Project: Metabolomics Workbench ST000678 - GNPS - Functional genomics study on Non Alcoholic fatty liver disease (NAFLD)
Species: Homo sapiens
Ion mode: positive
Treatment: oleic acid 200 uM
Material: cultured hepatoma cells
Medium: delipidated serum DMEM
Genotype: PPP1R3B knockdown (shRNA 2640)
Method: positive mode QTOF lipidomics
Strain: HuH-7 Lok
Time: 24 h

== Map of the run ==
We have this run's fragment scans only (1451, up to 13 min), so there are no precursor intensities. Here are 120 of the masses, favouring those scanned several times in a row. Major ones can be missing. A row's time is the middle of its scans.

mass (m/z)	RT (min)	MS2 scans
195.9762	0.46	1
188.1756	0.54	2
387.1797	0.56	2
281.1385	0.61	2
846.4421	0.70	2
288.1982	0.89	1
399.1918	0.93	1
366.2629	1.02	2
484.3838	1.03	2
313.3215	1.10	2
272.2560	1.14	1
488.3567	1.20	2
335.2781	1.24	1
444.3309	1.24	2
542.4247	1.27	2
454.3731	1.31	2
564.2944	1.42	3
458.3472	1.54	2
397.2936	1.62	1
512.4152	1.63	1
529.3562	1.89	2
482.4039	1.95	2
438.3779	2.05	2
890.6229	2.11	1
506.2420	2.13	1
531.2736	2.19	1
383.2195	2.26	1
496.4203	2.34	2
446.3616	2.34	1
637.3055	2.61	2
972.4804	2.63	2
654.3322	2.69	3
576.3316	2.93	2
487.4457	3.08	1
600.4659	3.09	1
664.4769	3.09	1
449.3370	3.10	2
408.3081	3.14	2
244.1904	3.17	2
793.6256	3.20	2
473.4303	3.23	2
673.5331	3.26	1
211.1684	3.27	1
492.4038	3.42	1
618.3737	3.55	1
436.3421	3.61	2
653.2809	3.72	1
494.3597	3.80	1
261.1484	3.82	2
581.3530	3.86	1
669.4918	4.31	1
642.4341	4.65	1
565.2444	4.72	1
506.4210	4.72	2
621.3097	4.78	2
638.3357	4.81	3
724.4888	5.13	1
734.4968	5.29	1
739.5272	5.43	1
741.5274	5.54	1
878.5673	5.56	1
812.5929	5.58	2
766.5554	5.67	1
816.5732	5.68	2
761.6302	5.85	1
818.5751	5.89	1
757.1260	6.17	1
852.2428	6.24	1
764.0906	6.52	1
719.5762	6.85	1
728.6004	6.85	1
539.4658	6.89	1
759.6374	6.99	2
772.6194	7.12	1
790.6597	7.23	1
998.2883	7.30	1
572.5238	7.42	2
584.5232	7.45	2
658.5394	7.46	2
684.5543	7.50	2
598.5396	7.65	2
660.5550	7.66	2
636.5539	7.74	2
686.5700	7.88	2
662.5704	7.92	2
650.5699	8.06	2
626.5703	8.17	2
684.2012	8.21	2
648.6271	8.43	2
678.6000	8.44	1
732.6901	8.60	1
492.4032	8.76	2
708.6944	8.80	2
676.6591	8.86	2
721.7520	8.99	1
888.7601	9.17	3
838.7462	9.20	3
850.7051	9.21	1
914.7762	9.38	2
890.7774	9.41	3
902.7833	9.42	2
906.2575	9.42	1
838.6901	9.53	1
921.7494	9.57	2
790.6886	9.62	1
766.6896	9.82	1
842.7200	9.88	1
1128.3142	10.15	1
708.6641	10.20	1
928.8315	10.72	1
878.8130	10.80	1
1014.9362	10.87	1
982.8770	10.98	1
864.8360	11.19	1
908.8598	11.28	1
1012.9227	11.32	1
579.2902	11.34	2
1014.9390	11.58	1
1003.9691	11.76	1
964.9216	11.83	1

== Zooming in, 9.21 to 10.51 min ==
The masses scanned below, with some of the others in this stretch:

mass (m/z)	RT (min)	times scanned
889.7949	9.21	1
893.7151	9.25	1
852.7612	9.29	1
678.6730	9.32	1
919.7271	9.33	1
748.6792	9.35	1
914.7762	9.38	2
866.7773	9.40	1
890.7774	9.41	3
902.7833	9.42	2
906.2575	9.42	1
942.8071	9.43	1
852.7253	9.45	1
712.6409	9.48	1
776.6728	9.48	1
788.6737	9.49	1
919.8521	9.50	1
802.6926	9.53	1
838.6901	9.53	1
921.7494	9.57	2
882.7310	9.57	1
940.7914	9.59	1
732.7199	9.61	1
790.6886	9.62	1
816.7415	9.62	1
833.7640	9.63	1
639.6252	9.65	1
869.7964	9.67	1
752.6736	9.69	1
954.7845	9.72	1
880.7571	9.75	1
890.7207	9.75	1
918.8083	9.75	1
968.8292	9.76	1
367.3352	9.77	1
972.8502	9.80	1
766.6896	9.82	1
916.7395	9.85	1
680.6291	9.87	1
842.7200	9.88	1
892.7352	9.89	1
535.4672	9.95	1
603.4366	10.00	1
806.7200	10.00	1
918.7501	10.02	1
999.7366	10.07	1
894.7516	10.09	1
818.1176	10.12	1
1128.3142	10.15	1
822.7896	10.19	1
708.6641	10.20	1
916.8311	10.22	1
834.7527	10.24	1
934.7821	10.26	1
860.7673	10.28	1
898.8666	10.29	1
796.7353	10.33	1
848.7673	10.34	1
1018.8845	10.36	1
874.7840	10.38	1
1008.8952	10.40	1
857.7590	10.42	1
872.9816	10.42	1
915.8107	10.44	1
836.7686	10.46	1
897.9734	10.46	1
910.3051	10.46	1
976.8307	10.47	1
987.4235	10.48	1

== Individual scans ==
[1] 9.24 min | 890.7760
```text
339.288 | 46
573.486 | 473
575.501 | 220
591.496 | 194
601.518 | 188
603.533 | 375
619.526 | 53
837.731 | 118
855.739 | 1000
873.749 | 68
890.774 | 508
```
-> Ion formula probably C55H104NO7+.
Fragment ions: 890.774 = C55H104NO7+ precursor; 873.749 = C55H101O7+ (NH3 lost); 855.739 = C55H99O6+ (H2O + NH3 lost); 837.731 = C55H97O5+ (2 H2O + NH3 lost); 619.526 = C39H71O5+; 603.533 = C39H71O4+; 601.518 = C39H69O4+; 591.496 = C37H67O5+; 575.501 = C37H67O4+; 573.486 = C37H65O4+; 339.288 = C21H39O3+

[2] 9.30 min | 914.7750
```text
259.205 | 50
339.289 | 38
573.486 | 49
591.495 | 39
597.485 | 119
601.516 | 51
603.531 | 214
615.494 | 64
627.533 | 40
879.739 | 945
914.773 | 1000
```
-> Losses from the precursor: H2O + NH3 to 879.739.

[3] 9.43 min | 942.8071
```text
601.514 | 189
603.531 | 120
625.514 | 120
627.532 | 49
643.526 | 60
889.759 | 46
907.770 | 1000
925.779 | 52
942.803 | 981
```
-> Losses from the precursor: H2O + NH3 to 907.770. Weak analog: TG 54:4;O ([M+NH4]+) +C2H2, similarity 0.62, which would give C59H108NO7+.

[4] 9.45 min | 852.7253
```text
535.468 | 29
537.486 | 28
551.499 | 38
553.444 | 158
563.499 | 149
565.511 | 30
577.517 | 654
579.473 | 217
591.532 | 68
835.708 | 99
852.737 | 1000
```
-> Ion formula probably C51H98NO8+.
Fragment ions: 852.737 = C51H98NO8+ precursor; 835.708 = C51H95O8+ (NH3 lost); 591.532 = C38H71O4+; 577.517 = C37H69O4+; 553.444 = C33H61O6+; 537.486 = C34H65O4+

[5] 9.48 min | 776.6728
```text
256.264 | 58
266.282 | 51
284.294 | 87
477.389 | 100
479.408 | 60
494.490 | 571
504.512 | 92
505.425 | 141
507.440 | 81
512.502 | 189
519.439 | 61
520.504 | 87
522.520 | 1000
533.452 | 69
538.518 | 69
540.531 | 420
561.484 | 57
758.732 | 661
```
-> The ion is C48H90NO6+. This scan alone may not settle the call.

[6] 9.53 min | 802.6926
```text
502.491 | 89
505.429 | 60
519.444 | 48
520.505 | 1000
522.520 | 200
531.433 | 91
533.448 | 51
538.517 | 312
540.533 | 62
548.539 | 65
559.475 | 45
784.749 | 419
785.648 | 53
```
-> Ion formula probably C50H92NO6+.
Fragment ions: 559.475 = C36H63O4+; 548.539 = C36H70NO2+; 540.533 = C34H70NO3+; 538.517 = C34H68NO3+; 520.505 = C34H66NO2+; 519.444 = C33H59O4+

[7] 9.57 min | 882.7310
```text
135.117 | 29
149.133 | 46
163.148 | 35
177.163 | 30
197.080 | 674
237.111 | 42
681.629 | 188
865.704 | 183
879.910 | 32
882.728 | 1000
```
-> Ion C59H96NO4+, likely [M+NH4]+ of C59H92O4; structure open.
Fragment ions: 882.728 = C59H96NO4+ precursor; 865.704 = C59H93O4+ (NH3 lost); 681.629 = C50H81+; 237.111 = C13H17O4+; 197.080 = C10H13O4+; 177.163 = C13H21+; 163.148 = C12H19+; 149.133 = C11H17+; 135.117 = C10H15+
Candidates for C59H92O4 [M+NH4]+, with the chance of each: Ubiquinol, COc1c(O)c(C)c(CC=C(C)CCC=C(C)CCC=C(C)CCC=C(C)CCC=C(C)CCC=C(C)CCC=C(C)CCC=C(C)CCC=C(C)CCC=C(C)C)c(O)c1OC: 0.45; COc1c(O)c(C)c2c(c1OC)OC(C)(CCC=C(C)CCC=C(C)CCC=C(C)CCC=C(C)CCC=C(C)CCC=C(C)CCC=C(C)CCC=C(C)CCC=C(C)C)CC2: 0.12; not listed: 0.43

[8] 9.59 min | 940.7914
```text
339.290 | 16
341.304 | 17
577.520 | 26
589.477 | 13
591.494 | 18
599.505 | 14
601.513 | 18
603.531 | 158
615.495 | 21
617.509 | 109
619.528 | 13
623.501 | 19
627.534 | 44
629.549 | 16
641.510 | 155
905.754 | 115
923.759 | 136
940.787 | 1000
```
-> Losses from the precursor: H2O + NH3 to 905.754. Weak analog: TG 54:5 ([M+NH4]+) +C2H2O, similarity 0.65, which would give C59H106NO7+.

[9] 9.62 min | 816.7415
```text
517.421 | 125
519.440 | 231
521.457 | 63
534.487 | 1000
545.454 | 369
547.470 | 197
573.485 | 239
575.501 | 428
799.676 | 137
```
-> Ion formula probably C52H98NO5+.
Fragment ions: 575.501 = C37H67O4+; 573.485 = C37H65O4+; 547.470 = C35H63O4+; 545.454 = C35H61O4+; 534.487 = C34H64NO3+; 521.457 = C33H61O4+; 519.440 = C33H59O4+

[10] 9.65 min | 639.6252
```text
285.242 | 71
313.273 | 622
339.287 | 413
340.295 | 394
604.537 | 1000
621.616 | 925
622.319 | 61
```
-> The ion is C41H83O4+. Class: Glycerolipids.
Fragment ions: 621.616 = C41H81O3+ (H2O lost); 339.287 = C21H39O3+; 313.273 = C19H37O3+; 285.242 = C17H33O3+

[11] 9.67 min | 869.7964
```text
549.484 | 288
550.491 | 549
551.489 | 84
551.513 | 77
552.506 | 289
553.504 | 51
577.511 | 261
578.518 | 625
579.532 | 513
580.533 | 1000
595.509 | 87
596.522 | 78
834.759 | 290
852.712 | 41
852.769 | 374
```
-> Losses from the precursor: NH3 to 852.769, H2O + NH3 to 834.759.

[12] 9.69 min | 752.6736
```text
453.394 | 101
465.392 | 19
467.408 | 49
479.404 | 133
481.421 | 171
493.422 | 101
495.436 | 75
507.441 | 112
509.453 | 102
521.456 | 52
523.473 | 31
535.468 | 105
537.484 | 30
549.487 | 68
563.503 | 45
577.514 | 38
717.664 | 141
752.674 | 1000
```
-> The ion is C46H90NO6+. Class: Glycerolipids.
Fragment ions: 752.674 = C46H90NO6+ precursor; 717.664 = C46H87NO4+•; 563.503 = C36H67O4+; 549.487 = C35H65O4+; 537.484 = C34H65O4+; 535.468 = C34H63O4+; 523.473 = C33H63O4+; 521.456 = C33H61O4+; 509.453 = C32H61O4+; 507.441 = C32H59O4+; 493.422 = C31H57O4+; 467.408 = C29H55O4+; 465.392 = C29H53O4+; 453.394 = C28H53O4+

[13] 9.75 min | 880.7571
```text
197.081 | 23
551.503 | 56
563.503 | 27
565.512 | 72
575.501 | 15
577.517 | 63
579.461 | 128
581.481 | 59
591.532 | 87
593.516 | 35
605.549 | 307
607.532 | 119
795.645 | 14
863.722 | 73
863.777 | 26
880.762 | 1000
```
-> Ion formula probably C53H102NO8+.
Fragment ions: 880.762 = C53H102NO8+ precursor; 607.532 = C38H71O5+; 605.549 = C39H73O4+; 593.516 = C37H69O5+; 591.532 = C38H71O4+; 581.481 = C35H65O6+; 579.461 = C35H63O6+; 577.517 = C37H69O4+; 575.501 = C37H67O4+; 563.503 = C36H67O4+; 551.503 = C35H67O4+; 197.081 = C10H13O4+

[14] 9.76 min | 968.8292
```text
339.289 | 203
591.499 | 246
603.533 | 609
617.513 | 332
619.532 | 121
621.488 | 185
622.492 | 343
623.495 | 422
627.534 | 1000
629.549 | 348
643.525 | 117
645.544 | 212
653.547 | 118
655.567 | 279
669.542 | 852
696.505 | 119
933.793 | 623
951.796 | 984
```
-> Ion formula probably C61H110NO7+.
Fragment ions: 951.796 = C61H107O7+ (NH3 lost); 933.793 = C61H105O6+ (H2O + NH3 lost); 669.542 = C43H73O5+; 655.567 = C43H75O4+; 653.547 = C43H73O4+; 645.544 = C41H73O5+; 629.549 = C41H73O4+; 627.534 = C41H71O4+; 623.495 = C40H65NO4+•; 622.492 = C41H66O4+•; 619.532 = C39H71O5+; 617.513 = C39H69O5+; 603.533 = C39H71O4+; 591.499 = C37H67O5+; 339.289 = C21H39O3+

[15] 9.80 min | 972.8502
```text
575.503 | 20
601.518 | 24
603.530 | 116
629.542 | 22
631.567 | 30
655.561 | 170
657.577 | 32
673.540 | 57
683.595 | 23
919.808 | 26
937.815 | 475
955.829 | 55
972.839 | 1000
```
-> Ion formula probably C61H114NO7+.
Fragment ions: 955.829 = C61H111O7+ (NH3 lost); 937.815 = C61H109O6+ (H2O + NH3 lost); 919.808 = C61H107O5+ (2 H2O + NH3 lost); 683.595 = C45H79O4+; 673.540 = C42H73O6+; 631.567 = C41H75O4+; 601.518 = C39H69O4+; 575.503 = C37H67O4+

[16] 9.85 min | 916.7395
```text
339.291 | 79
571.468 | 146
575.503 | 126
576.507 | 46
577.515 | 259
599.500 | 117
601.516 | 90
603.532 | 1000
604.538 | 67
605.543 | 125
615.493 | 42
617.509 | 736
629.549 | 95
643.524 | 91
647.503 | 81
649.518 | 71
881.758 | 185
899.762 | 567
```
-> The ion is C59H98NO6+. This scan alone may not settle the call.

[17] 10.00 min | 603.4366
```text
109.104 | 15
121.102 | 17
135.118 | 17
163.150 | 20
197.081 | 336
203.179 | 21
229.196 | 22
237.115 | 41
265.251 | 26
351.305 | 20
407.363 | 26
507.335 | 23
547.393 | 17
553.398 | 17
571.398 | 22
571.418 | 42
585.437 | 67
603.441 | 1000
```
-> Small ions: 135.118 C10H15+, 121.102 C9H13+.

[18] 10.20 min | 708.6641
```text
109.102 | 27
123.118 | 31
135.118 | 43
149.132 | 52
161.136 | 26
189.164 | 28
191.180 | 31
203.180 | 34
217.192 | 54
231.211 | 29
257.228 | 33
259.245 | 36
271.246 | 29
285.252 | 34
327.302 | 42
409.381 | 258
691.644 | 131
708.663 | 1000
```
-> A weak lead: CE 21:2, C48H82O2, [M+NH4]+. This scan alone may not settle the call.
Fragment ions: 708.663 = C48H86NO2+ precursor; 409.381 = C30H49+; 257.228 = C19H29+; 231.211 = C17H27+; 203.180 = C15H23+; 191.180 = C14H23+; 189.164 = C14H21+; 149.132 = C11H17+

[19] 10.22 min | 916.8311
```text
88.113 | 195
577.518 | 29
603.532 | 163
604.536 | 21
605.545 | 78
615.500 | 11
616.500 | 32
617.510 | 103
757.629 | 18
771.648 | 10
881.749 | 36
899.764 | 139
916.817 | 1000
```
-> The ion is C58H110NO6+. This scan alone may not settle the call.
Fragment ions: 617.510 = C39H69O5+; 603.532 = C39H71O4+; 577.518 = C37H69O4+

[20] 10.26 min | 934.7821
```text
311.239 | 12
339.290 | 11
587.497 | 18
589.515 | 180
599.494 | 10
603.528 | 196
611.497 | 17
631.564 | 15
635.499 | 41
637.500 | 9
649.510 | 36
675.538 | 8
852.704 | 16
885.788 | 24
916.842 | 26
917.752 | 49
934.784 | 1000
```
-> The ion is C60H104NO6+. This scan alone may not settle the call.

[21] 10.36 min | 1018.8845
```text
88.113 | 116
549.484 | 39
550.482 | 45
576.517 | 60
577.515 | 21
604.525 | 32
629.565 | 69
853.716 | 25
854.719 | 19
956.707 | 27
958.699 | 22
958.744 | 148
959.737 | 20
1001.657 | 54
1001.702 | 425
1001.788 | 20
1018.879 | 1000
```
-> Ion formula probably C66H116NO6+. This scan alone may not settle the call.

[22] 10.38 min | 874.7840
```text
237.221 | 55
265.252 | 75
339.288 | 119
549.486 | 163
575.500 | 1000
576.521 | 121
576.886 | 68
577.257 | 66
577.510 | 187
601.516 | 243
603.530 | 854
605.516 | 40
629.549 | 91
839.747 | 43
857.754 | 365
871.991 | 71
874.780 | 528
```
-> [M+NH4]+ of TG 52:3, C55H100O6 (rule-based lipid annotation).
Fragment ions: 874.780 = C55H104NO6+ precursor; 857.754 = C55H101O6+ (NH3 lost); 839.747 = C55H99O5+ (H2O + NH3 lost); 629.549 = C41H73O4+; 605.516 = C38H69O5+; 601.516 = C39H69O4+; 577.510 = C36H67NO4+•; 576.521 = C33H70NO6+; 575.500 = C37H67O4+; 549.486 = C35H65O4+; 339.288 = C21H39O3+; 265.252 = C18H33O+; 237.221 = C16H29O+

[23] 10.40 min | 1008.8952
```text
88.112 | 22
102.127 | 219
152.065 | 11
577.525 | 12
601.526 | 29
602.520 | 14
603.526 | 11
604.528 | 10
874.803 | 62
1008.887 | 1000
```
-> Small ions: 102.127 C6H16N+, 88.112 C5H14N+.

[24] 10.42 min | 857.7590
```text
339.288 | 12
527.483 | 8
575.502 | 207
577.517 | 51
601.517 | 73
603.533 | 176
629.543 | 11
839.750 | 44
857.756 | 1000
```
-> Comes out with scan 22, and together they fit one molecule, C55H100O6, as [M+NH4]+ there and [M+H]+ here. The ion is then C55H101O6+.
Fragment ions: 857.756 = C55H101O6+ precursor; 839.750 = C55H99O5+ (H2O lost); 603.533 = C39H71O4+; 601.517 = C39H69O4+; 577.517 = C37H69O4+; 575.502 = C37H67O4+; 527.483 = C36H63O2+; 339.288 = C21H39O3+

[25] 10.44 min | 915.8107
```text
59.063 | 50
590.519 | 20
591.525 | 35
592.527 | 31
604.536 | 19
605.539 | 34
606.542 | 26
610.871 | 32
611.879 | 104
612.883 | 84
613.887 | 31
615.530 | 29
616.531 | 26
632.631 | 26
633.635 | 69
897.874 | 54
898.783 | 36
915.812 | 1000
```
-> The ion is C57H107N2O6+. This ion alone may not settle the call.
Fragment ions: 915.812 = C57H107N2O6+ precursor; 898.783 = C57H104NO6+ (NH3 lost); 633.635 = C46H81+; 632.631 = C42H82NO2+; 616.531 = C39H70NO4+; 606.542 = C38H72NO4+; 605.539 = C38H71NO4+•; 592.527 = C37H70NO4+; 591.525 = C37H69NO4+•

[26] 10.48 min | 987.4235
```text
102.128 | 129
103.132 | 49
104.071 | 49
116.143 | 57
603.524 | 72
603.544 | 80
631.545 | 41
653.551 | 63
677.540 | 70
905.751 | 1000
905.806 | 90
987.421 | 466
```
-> Small ions: 116.143 C7H18N+, 102.128 C6H16N+.

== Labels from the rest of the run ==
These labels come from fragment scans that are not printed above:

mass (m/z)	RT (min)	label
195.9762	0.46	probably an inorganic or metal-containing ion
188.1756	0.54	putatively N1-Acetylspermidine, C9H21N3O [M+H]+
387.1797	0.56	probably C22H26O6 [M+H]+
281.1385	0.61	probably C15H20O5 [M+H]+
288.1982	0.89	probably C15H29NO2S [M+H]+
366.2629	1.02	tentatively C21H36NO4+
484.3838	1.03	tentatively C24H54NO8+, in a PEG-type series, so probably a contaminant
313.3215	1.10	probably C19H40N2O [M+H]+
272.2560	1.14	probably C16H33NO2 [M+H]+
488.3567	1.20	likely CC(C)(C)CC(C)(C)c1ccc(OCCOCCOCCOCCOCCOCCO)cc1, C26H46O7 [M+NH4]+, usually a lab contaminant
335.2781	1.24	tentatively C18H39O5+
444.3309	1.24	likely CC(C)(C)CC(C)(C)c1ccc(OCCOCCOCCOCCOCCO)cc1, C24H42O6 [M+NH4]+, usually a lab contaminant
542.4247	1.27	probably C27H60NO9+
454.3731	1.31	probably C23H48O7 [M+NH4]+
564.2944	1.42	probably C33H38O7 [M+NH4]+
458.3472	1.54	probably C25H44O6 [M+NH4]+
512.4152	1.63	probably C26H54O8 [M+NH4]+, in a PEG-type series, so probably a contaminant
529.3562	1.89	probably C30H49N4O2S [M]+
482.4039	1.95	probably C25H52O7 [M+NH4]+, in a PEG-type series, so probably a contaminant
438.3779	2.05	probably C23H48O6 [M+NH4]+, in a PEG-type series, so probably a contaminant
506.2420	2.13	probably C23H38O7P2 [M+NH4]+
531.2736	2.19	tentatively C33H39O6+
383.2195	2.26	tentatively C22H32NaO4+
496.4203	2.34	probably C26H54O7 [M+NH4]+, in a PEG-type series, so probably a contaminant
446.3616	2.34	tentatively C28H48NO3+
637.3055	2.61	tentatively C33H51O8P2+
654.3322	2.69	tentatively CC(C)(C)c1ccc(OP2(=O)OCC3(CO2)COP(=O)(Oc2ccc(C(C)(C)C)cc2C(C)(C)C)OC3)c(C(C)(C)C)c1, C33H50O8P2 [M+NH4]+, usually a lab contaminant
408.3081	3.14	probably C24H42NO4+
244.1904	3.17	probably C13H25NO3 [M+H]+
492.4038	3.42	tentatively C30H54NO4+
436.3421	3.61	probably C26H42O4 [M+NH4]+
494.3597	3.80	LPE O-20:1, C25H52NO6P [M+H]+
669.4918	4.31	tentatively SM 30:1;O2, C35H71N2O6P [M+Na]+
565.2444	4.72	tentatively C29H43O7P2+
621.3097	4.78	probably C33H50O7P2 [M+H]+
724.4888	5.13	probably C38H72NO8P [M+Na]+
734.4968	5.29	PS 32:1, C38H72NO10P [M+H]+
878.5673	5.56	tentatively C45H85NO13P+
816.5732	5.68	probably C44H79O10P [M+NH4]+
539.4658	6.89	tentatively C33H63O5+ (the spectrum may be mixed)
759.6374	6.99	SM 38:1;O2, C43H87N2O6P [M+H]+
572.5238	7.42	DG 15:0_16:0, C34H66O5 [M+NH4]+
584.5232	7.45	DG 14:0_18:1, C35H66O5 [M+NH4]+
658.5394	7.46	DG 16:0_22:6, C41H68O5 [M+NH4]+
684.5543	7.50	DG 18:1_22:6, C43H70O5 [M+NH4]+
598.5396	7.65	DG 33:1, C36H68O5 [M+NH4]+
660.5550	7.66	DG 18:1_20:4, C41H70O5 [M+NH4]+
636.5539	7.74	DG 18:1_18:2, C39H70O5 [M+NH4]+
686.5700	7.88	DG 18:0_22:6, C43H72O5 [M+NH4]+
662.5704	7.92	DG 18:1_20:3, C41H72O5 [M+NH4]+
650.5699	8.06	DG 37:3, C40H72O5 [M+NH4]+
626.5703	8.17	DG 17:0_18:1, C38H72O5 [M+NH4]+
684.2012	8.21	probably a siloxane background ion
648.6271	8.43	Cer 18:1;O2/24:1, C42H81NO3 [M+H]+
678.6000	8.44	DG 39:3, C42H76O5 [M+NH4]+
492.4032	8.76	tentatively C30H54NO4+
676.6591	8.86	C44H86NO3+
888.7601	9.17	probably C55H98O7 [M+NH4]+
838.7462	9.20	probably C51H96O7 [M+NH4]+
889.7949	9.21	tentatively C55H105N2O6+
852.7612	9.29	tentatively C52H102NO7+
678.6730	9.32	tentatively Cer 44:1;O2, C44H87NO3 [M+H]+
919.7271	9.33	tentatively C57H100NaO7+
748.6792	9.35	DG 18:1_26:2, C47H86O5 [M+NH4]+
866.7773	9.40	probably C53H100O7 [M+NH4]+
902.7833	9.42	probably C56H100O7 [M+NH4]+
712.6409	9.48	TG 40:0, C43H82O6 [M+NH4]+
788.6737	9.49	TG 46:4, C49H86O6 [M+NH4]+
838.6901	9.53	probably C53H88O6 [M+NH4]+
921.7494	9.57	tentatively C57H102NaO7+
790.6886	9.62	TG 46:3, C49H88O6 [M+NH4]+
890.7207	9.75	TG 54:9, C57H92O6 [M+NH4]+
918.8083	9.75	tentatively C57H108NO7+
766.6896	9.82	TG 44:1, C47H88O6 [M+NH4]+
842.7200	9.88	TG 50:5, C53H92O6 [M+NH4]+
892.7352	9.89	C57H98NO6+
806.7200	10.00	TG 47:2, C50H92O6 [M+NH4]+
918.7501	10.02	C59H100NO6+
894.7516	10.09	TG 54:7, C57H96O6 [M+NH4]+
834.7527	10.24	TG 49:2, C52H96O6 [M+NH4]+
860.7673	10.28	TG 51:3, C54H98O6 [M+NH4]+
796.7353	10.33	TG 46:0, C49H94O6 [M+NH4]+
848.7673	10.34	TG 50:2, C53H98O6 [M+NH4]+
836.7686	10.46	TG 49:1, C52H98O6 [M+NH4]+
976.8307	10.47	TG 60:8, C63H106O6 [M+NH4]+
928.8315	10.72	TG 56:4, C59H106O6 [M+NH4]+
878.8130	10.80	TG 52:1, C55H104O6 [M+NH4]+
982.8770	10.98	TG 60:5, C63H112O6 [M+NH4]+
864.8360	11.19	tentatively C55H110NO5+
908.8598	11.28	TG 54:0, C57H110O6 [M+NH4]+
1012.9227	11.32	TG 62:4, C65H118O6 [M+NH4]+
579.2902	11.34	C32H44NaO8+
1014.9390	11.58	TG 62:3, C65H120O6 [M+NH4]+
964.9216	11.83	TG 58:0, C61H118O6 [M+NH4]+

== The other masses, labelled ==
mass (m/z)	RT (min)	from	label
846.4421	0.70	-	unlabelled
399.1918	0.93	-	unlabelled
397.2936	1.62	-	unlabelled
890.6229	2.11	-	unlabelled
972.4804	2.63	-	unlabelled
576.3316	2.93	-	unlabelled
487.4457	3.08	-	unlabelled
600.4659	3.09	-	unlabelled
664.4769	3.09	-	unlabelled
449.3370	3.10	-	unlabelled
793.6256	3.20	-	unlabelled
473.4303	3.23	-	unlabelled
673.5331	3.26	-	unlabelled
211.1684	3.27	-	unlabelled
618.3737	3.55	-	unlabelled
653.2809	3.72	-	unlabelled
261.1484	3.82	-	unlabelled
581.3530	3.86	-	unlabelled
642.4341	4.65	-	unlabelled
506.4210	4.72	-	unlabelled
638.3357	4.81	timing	probably [M+NH4]+ of the molecule that gives 621.3097 (C33H50O7P2)
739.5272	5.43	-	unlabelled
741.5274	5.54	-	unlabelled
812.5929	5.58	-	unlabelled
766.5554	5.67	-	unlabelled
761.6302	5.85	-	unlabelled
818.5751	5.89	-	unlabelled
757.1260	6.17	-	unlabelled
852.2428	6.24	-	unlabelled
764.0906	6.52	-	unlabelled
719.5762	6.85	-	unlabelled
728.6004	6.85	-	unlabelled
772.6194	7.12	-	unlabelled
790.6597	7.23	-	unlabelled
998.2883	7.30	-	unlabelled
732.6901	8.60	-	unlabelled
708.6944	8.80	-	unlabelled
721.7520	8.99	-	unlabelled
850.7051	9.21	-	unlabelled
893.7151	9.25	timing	probably [M+Na]+ of the molecule that gives 888.7601 (C55H98O7)
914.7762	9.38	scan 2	unlabelled
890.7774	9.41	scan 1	tentatively C55H104NO7+
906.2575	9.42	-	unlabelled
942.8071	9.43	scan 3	unlabelled
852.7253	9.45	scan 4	tentatively C51H98NO8+
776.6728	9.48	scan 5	probably C48H90NO6+
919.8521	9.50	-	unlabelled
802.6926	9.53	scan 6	tentatively C50H92NO6+
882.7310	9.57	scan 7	probably C59H92O4 [M+NH4]+
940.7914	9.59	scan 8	unlabelled
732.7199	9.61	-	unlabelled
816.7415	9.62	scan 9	tentatively C52H98NO5+
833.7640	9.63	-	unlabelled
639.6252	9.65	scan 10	C41H83O4+
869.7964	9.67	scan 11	unlabelled
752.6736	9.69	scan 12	C46H90NO6+
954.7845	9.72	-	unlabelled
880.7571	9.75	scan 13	tentatively C53H102NO8+
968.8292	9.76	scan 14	tentatively C61H110NO7+
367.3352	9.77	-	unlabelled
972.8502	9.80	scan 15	tentatively C61H114NO7+
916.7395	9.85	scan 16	probably C59H98NO6+
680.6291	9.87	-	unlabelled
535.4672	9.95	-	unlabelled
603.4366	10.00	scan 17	unlabelled
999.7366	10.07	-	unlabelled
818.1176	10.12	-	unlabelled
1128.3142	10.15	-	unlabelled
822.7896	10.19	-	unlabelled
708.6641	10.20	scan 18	tentatively CE 21:2, C48H82O2 [M+NH4]+
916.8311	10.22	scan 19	probably C58H110NO6+
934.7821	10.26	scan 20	probably C60H104NO6+
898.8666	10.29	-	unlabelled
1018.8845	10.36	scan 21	tentatively C66H116NO6+
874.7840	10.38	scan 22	TG 52:3, C55H100O6 [M+NH4]+
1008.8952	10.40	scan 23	unlabelled
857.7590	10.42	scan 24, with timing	probably [M+H]+ of the molecule that gives 874.7840 (TG 52:3)
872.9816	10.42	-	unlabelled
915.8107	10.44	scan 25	probably C57H107N2O6+
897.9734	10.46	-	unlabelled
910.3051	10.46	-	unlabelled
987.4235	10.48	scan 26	unlabelled
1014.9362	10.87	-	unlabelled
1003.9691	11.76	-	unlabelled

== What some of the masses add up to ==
- At 4.78 min, 2 masses probably come from one molecule, C33H50O7P2: 621.3097 [M+H]+ and 638.3357 [M+NH4]+.
- At 9.17 min, 2 masses probably come from one molecule, C55H98O7: 888.7601 [M+NH4]+ and 893.7151 [M+Na]+.
- At 10.38 min, 2 masses probably come from one molecule, TG 52:3 (C55H100O6): 874.7840 [M+NH4]+ and 857.7590 [M+H]+.